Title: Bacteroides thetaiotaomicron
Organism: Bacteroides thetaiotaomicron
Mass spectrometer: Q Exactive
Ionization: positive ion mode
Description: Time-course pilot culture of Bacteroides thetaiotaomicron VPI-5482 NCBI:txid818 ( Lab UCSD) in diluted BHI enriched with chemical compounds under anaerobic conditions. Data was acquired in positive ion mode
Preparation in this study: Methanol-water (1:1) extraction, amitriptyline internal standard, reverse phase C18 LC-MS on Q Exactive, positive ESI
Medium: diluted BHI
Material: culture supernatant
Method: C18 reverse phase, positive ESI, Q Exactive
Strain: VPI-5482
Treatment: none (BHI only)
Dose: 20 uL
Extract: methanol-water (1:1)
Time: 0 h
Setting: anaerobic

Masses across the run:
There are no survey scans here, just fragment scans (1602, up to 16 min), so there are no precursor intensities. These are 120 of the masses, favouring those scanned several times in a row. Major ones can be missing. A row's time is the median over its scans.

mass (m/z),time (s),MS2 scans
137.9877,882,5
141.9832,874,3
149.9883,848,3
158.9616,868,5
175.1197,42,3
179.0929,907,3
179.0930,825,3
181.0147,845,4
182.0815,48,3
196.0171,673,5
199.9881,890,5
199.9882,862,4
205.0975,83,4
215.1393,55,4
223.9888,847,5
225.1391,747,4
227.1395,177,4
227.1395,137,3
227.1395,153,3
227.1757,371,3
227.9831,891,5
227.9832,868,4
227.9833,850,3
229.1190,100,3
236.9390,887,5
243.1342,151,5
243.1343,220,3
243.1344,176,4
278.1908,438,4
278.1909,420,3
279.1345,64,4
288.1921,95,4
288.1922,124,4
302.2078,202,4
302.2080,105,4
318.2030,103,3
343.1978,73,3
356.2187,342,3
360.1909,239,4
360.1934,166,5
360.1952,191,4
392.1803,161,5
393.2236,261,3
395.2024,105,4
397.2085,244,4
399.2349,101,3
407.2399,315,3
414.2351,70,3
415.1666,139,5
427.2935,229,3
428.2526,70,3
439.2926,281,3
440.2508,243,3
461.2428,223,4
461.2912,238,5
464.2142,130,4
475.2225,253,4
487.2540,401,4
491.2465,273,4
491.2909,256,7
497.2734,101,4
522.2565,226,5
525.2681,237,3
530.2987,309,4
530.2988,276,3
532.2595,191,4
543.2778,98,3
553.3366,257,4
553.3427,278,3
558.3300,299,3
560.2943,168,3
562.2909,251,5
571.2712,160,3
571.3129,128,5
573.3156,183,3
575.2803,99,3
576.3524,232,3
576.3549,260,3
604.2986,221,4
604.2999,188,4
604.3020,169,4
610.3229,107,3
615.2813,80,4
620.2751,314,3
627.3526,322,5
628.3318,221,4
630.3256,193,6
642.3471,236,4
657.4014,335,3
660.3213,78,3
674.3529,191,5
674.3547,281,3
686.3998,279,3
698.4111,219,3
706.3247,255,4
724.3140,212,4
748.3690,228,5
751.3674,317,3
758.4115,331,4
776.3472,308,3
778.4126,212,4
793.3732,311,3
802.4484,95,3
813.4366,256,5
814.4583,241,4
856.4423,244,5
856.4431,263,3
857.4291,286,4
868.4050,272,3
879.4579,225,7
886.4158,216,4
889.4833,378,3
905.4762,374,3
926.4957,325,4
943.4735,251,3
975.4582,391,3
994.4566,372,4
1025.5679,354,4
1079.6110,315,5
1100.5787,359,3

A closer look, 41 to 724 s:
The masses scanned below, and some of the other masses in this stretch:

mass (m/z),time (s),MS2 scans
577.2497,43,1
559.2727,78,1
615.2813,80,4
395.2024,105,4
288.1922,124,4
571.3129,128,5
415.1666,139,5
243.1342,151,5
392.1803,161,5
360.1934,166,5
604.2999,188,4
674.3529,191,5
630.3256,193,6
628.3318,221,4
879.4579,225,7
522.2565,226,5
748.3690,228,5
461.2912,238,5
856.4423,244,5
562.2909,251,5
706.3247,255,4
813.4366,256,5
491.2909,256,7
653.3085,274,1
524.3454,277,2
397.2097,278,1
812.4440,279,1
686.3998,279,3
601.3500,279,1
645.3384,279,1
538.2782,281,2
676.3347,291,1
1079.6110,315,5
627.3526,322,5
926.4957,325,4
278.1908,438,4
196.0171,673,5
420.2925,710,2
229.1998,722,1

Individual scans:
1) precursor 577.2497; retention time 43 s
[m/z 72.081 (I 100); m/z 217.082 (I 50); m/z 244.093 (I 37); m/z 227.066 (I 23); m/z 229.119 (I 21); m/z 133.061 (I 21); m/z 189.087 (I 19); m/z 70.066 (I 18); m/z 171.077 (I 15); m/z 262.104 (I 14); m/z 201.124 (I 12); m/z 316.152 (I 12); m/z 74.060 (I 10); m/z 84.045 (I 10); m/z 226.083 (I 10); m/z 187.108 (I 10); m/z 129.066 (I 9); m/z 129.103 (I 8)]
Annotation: Ion C22H37N6O12+, likely [M+H]+ of C22H36N6O12; structure open.
Candidates for C22H36N6O12 [M+H]+, with the chance of each:
- 0.10 CC(C)C(NC(=O)C(CC(=O)O)NC(=O)C(N)C(C)O)C(=O)NC(CCC(=O)O)C(=O)NC(CC(N)=O)C(=O)O (in silico)
- 0.90 other
Annotated peaks:
- m/z 262.104 C9H16N3O6+
- m/z 244.093 C9H14N3O5+
- m/z 229.119 C10H17N2O4+
- m/z 227.066 C9H11N2O5+
- m/z 226.083 C9H12N3O4+
- m/z 217.082 C8H13N2O5+
- m/z 201.124 C9H17N2O3+
- m/z 189.087 C7H13N2O4+
- m/z 187.108 C8H15N2O3+
- m/z 171.077 C7H11N2O3+
- m/z 133.061 C4H9N2O3+
- m/z 129.103 C6H13N2O+
- m/z 129.066 C5H9N2O2+
- m/z 84.045 C4H6NO+
- m/z 74.060 C3H8NO+
- m/z 72.081 C4H10N+
- m/z 70.066 C4H8N+

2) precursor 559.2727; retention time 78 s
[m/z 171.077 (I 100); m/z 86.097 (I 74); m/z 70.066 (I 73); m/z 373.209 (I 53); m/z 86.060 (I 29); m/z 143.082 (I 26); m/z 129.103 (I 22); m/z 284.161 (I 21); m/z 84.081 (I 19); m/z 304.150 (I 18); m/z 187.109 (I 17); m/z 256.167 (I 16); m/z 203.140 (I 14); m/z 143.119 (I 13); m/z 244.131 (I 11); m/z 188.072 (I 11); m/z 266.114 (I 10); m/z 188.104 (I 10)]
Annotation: Ion C23H39N6O10+, likely [M+H]+ of C23H38N6O10; structure open. Likely class: Carboxylic acids and derivatives.
Annotated peaks:
- m/z 373.209 C16H29N4O6+ (loss of C7H10N2O4)
- m/z 304.150 C12H22N3O6+
- m/z 284.161 C13H22N3O4+
- m/z 266.114 C12H16N3O4+
- m/z 203.140 C9H19N2O3+
- m/z 188.104 C7H14N3O3+
- m/z 188.072 C11H10NO2+
- m/z 187.109 C8H15N2O3+
- m/z 171.077 C7H11N2O3+
- m/z 143.119 C7H15N2O+
- m/z 143.082 C6H11N2O2+
- m/z 129.103 C6H13N2O+
- m/z 86.097 C5H12N+
- m/z 86.060 C4H8NO+
- m/z 84.081 C5H10N+
- m/z 70.066 C4H8N+

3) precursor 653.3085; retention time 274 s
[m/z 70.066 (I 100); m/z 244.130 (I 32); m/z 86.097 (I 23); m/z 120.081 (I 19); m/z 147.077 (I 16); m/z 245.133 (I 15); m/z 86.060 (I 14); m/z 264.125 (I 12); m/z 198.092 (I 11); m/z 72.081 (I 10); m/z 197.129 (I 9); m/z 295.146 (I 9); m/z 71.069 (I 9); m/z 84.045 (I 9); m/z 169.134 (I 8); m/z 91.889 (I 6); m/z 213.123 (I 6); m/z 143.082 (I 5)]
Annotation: Small ions: 169.134 C9H17N2O+, 147.077 C5H11N2O3+, 143.082 C6H11N2O2+, 120.081 C8H10N+, 86.097 C5H12N+, 86.060 C4H8NO+, 84.045 C4H6NO+, 72.081 C4H10N+, 70.066 C4H8N+. Often a marker: 120.081 (phenylalanine immonium), 86.097 (leucine or isoleucine immonium), 70.066 (proline immonium); isomers are possible.

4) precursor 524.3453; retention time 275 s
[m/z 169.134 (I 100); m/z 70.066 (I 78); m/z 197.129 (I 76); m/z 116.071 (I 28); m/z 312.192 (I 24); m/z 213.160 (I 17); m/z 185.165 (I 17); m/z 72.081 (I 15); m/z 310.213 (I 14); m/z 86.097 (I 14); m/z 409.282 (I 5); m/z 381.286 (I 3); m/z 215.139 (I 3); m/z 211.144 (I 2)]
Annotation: Tentatively CC(C)CC(NC(=O)C(N)C(C)C)C(=O)N1CCCC1C(=O)NC(C(=O)N1CCCC1C(=O)O)C(C)C or a related isomer (C26H45N5O6, [M+H]+).
Annotated peaks:
- m/z 409.282 C21H37N4O4+ (loss of C5H9NO2)
- m/z 312.192 C15H26N3O4+
- m/z 310.213 C16H28N3O3+
- m/z 213.160 C11H21N2O2+
- m/z 197.129 C10H17N2O2+
- m/z 185.165 C10H21N2O+
- m/z 169.134 C9H17N2O+
- m/z 116.071 C5H10NO2+
- m/z 86.097 C5H12N+
- m/z 72.081 C4H10N+
- m/z 70.066 C4H8N+

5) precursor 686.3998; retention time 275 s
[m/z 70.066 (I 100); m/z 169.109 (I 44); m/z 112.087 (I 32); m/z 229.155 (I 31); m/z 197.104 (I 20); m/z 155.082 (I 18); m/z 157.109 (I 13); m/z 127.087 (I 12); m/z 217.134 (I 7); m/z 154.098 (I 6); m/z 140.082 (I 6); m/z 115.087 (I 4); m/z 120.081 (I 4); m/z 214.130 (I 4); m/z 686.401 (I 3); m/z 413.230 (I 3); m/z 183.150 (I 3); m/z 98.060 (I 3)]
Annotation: Tentatively CCC(C)C(NC(=O)C1CCCN1C(=O)C(Cc1ccccc1)NC(=O)C1CCCN1C(=O)CNC(=O)C(N)CCCNC(=N)N)C(=O)O or a related isomer (C33H51N9O7, [M+H]+). Likely class: Polypeptides.
Annotated peaks:
- m/z 686.401 precursor
- m/z 229.155 C11H21N2O3+
- m/z 217.134 C13H17N2O+
- m/z 197.104 C8H13N4O2+
- m/z 169.109 C7H13N4O+
- m/z 157.109 C6H13N4O+
- m/z 155.082 C7H11N2O2+
- m/z 154.098 C7H12N3O+
- m/z 140.082 C6H10N3O+
- m/z 127.087 C6H11N2O+
- m/z 115.087 C5H11N2O+
- m/z 112.087 C5H10N3+
- m/z 70.066 C4H8N+

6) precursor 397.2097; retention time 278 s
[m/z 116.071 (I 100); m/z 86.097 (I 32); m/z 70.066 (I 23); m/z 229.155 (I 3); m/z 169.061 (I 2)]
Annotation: Ion C18H29N4O6+, likely [M+H]+ of C18H28N4O6; structure open. Likely class: Polypeptides.
Candidates for C18H28N4O6 [M+H]+, with the chance of each:
- 0.14 CC(C)CC(NC(=O)CNC(=O)C1CCC(=O)N1)C(=O)N1CCCC1C(=O)O (in silico)
- 0.06 CCC(C)C(NC(=O)CNC(=O)C1CCC(=O)N1)C(=O)N1CCCC1C(=O)O (in silico)
- 0.80 other
Annotated peaks:
- m/z 116.071 C5H10NO2+
- m/z 86.097 C5H12N+
- m/z 70.066 C4H8N+

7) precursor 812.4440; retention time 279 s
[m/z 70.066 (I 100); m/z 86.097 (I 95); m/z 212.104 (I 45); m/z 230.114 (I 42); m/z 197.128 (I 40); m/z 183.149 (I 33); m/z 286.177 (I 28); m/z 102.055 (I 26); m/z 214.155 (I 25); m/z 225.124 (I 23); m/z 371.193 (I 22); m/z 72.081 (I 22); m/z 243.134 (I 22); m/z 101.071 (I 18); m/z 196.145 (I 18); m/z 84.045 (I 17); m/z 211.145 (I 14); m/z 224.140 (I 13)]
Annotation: Small ions: 102.055 C4H8NO2+, 101.071 C4H9N2O+, 86.097 C5H12N+, 84.045 C4H6NO+, 72.081 C4H10N+, 70.066 C4H8N+. Often a marker: 86.097 (leucine or isoleucine immonium), 84.045 (glutamate or glutamine fragment), 70.066 (proline immonium); isomers are possible.

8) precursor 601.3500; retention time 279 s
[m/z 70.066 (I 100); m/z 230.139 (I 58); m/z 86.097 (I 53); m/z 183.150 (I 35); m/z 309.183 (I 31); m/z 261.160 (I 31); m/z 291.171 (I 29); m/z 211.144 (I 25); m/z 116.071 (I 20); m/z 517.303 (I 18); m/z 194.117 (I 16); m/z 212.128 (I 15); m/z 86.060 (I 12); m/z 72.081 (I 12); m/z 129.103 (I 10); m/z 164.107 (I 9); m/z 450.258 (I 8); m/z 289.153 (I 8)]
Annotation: Small ions: 164.107 C10H14NO+, 129.103 C6H13N2O+, 116.071 C5H10NO2+, 86.097 C5H12N+, 86.060 C4H8NO+, 72.081 C4H10N+, 70.066 C4H8N+. Often a marker: 86.097 (leucine or isoleucine immonium), 70.066 (proline immonium); isomers are possible. Candidate ion formulas, none certain: C33H49N2O8+, score 0.27.

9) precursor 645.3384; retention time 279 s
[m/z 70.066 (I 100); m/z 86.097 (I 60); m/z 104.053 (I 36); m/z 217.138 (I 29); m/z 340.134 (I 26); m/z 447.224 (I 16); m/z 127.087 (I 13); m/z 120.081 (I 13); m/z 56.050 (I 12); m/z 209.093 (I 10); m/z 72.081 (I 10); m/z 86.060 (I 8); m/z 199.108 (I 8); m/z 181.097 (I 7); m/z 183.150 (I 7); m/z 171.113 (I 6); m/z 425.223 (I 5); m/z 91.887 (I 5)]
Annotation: Small ions: 171.113 C8H15N2O2+, 127.087 C6H11N2O+, 120.081 C8H10N+, 86.097 C5H12N+, 86.060 C4H8NO+, 72.081 C4H10N+, 70.066 C4H8N+, 56.050 C3H6N+. Often a marker: 86.097 (leucine or isoleucine immonium), 70.066 (proline immonium); isomers are possible.

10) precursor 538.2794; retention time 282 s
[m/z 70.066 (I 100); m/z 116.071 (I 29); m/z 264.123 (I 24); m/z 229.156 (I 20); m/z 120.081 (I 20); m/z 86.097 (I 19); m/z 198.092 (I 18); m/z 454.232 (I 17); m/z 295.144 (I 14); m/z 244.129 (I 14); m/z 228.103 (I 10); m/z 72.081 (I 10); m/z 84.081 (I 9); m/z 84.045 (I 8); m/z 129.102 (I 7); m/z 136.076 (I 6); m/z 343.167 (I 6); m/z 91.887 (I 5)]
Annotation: Best ion formula, uncertain: C26H40N3O9+.
Candidates for C26H39N3O9 [M+H]+, with the chance of each:
- 0.06 CC(C)CC(NC(=O)C1CCCN1C(=O)C(Cc1ccccc1)NCC(=O)C(O)C(O)C(O)CO)C(=O)O (in silico)
- 0.05 CCC(C)C(NC(=O)C1CCCN1C(=O)C(Cc1ccccc1)NCC(=O)C(O)C(O)C(O)CO)C(=O)O (in silico)
- 0.89 other
Annotated peaks:
- m/z 454.232 C22H34N2O8+•
- m/z 343.167 C19H23N2O4+ (loss of C7H17NO5)
- m/z 295.144 C18H19N2O2+
- m/z 264.123 C14H18NO4+
- m/z 244.129 C10H18N3O4+
- m/z 229.156 C11H21N2O3+
- m/z 228.103 C14H14NO2+
- m/z 198.092 C13H12NO+
- m/z 136.076 C8H10NO+
- m/z 129.102 C6H13N2O+
- m/z 120.081 C8H10N+
- m/z 116.071 C5H10NO2+
- m/z 86.097 C5H12N+
- m/z 84.081 C5H10N+
- m/z 84.045 C4H6NO+
- m/z 72.081 C4H10N+
- m/z 70.066 C4H8N+

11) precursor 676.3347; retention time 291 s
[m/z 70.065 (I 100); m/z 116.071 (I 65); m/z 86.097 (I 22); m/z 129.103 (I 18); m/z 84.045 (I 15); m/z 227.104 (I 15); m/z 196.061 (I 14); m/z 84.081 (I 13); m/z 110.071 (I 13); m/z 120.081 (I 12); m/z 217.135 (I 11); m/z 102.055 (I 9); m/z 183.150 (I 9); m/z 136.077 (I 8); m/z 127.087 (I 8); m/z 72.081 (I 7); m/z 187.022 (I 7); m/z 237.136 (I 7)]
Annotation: Small ions: 129.103 C6H13N2O+, 127.087 C6H11N2O+, 120.081 C8H10N+, 116.071 C5H10NO2+, 110.071 C5H8N3+, 102.055 C4H8NO2+, 86.097 C5H12N+, 84.081 C5H10N+, 84.045 C4H6NO+, 72.081 C4H10N+, 70.065 C4H8N+. Often a marker: 86.097 (leucine or isoleucine immonium), 84.045 (glutamate or glutamine fragment), 70.065 (proline immonium); isomers are possible.

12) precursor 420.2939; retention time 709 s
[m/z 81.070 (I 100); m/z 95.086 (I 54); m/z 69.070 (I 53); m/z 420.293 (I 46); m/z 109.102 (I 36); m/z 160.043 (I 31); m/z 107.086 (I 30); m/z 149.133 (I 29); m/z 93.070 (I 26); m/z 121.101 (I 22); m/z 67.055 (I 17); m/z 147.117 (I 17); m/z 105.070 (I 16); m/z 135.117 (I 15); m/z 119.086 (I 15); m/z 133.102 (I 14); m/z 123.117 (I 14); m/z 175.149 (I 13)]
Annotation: Candidate ion formulas, none certain: C25H42NO2S+, score 0.57. If right, neutral C25H41NO2S, [M+H]+. Assuming C25H42NO2S+: assigned product ions: 175.149 C13H19+, 160.043 C6H10NO2S+, 149.133 C11H17+, 147.117 C11H15+, 135.117 C10H15+, 133.102 C10H13+, 123.117 C9H15+, 121.101 C9H13+, 119.086 C9H11+, 109.102 C8H13+, 107.086 C8H11+, 105.070 C8H9+, 95.086 C7H11+, 93.070 C7H9+, 81.070 C6H9+, 69.070 C5H9+, 67.055 C5H7+.

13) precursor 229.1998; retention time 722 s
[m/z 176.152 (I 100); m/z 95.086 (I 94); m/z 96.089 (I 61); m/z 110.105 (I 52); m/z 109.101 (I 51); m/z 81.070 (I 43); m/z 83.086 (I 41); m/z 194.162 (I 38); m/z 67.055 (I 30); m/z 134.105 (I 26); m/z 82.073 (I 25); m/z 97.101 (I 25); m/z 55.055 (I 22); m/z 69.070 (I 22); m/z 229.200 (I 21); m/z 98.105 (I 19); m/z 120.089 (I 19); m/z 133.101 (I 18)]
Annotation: Composition C13H26NO2+; not identified further. What was isolated is the M+1 isotope of that ion.

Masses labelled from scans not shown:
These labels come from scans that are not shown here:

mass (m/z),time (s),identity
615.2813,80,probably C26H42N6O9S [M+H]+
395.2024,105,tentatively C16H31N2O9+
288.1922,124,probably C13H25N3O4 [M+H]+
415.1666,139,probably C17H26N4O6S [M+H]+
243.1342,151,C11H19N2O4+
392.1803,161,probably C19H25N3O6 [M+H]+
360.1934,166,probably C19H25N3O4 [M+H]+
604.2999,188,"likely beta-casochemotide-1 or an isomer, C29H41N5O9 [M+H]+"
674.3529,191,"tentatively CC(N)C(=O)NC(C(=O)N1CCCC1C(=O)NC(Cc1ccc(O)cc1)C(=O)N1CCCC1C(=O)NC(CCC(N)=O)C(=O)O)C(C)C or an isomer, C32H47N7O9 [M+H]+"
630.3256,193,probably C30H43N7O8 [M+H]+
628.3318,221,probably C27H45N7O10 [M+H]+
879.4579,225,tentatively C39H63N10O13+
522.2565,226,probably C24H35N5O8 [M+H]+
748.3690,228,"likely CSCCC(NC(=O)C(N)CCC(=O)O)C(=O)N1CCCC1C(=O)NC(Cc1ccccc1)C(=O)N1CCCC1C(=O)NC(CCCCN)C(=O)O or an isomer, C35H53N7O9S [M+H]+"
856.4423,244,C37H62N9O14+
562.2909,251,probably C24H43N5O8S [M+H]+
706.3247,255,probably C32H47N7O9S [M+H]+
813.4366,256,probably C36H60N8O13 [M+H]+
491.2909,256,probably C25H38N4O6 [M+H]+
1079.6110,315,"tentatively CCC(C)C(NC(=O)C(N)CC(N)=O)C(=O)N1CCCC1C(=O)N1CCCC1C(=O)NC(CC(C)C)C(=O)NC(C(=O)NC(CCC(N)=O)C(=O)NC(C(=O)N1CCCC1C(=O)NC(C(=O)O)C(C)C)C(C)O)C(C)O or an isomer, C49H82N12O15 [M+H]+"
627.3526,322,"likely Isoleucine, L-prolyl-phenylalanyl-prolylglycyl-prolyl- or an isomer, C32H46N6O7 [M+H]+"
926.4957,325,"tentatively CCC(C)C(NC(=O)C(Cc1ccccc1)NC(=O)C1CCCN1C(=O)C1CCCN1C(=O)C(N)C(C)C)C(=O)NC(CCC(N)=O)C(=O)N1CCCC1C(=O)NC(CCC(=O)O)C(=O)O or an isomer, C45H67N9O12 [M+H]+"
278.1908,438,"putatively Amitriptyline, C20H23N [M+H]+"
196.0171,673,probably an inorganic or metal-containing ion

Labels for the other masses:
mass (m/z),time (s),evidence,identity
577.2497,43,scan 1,probably C22H36N6O12 [M+H]+
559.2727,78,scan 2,probably C23H38N6O10 [M+H]+
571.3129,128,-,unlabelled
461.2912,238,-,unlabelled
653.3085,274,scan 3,unlabelled
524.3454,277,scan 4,"tentatively CC(C)CC(NC(=O)C(N)C(C)C)C(=O)N1CCCC1C(=O)NC(C(=O)N1CCCC1C(=O)O)C(C)C or an isomer, C26H45N5O6 [M+H]+"
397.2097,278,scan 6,probably C18H28N4O6 [M+H]+
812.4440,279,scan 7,unlabelled
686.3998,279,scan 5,"tentatively CCC(C)C(NC(=O)C1CCCN1C(=O)C(Cc1ccccc1)NC(=O)C1CCCN1C(=O)CNC(=O)C(N)CCCNC(=N)N)C(=O)O or an isomer, C33H51N9O7 [M+H]+"
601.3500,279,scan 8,unlabelled
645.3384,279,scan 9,unlabelled
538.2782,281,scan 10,tentatively C26H40N3O9+
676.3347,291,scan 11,unlabelled
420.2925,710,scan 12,unlabelled
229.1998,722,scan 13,perhaps an isotope peak of C13H26NO2+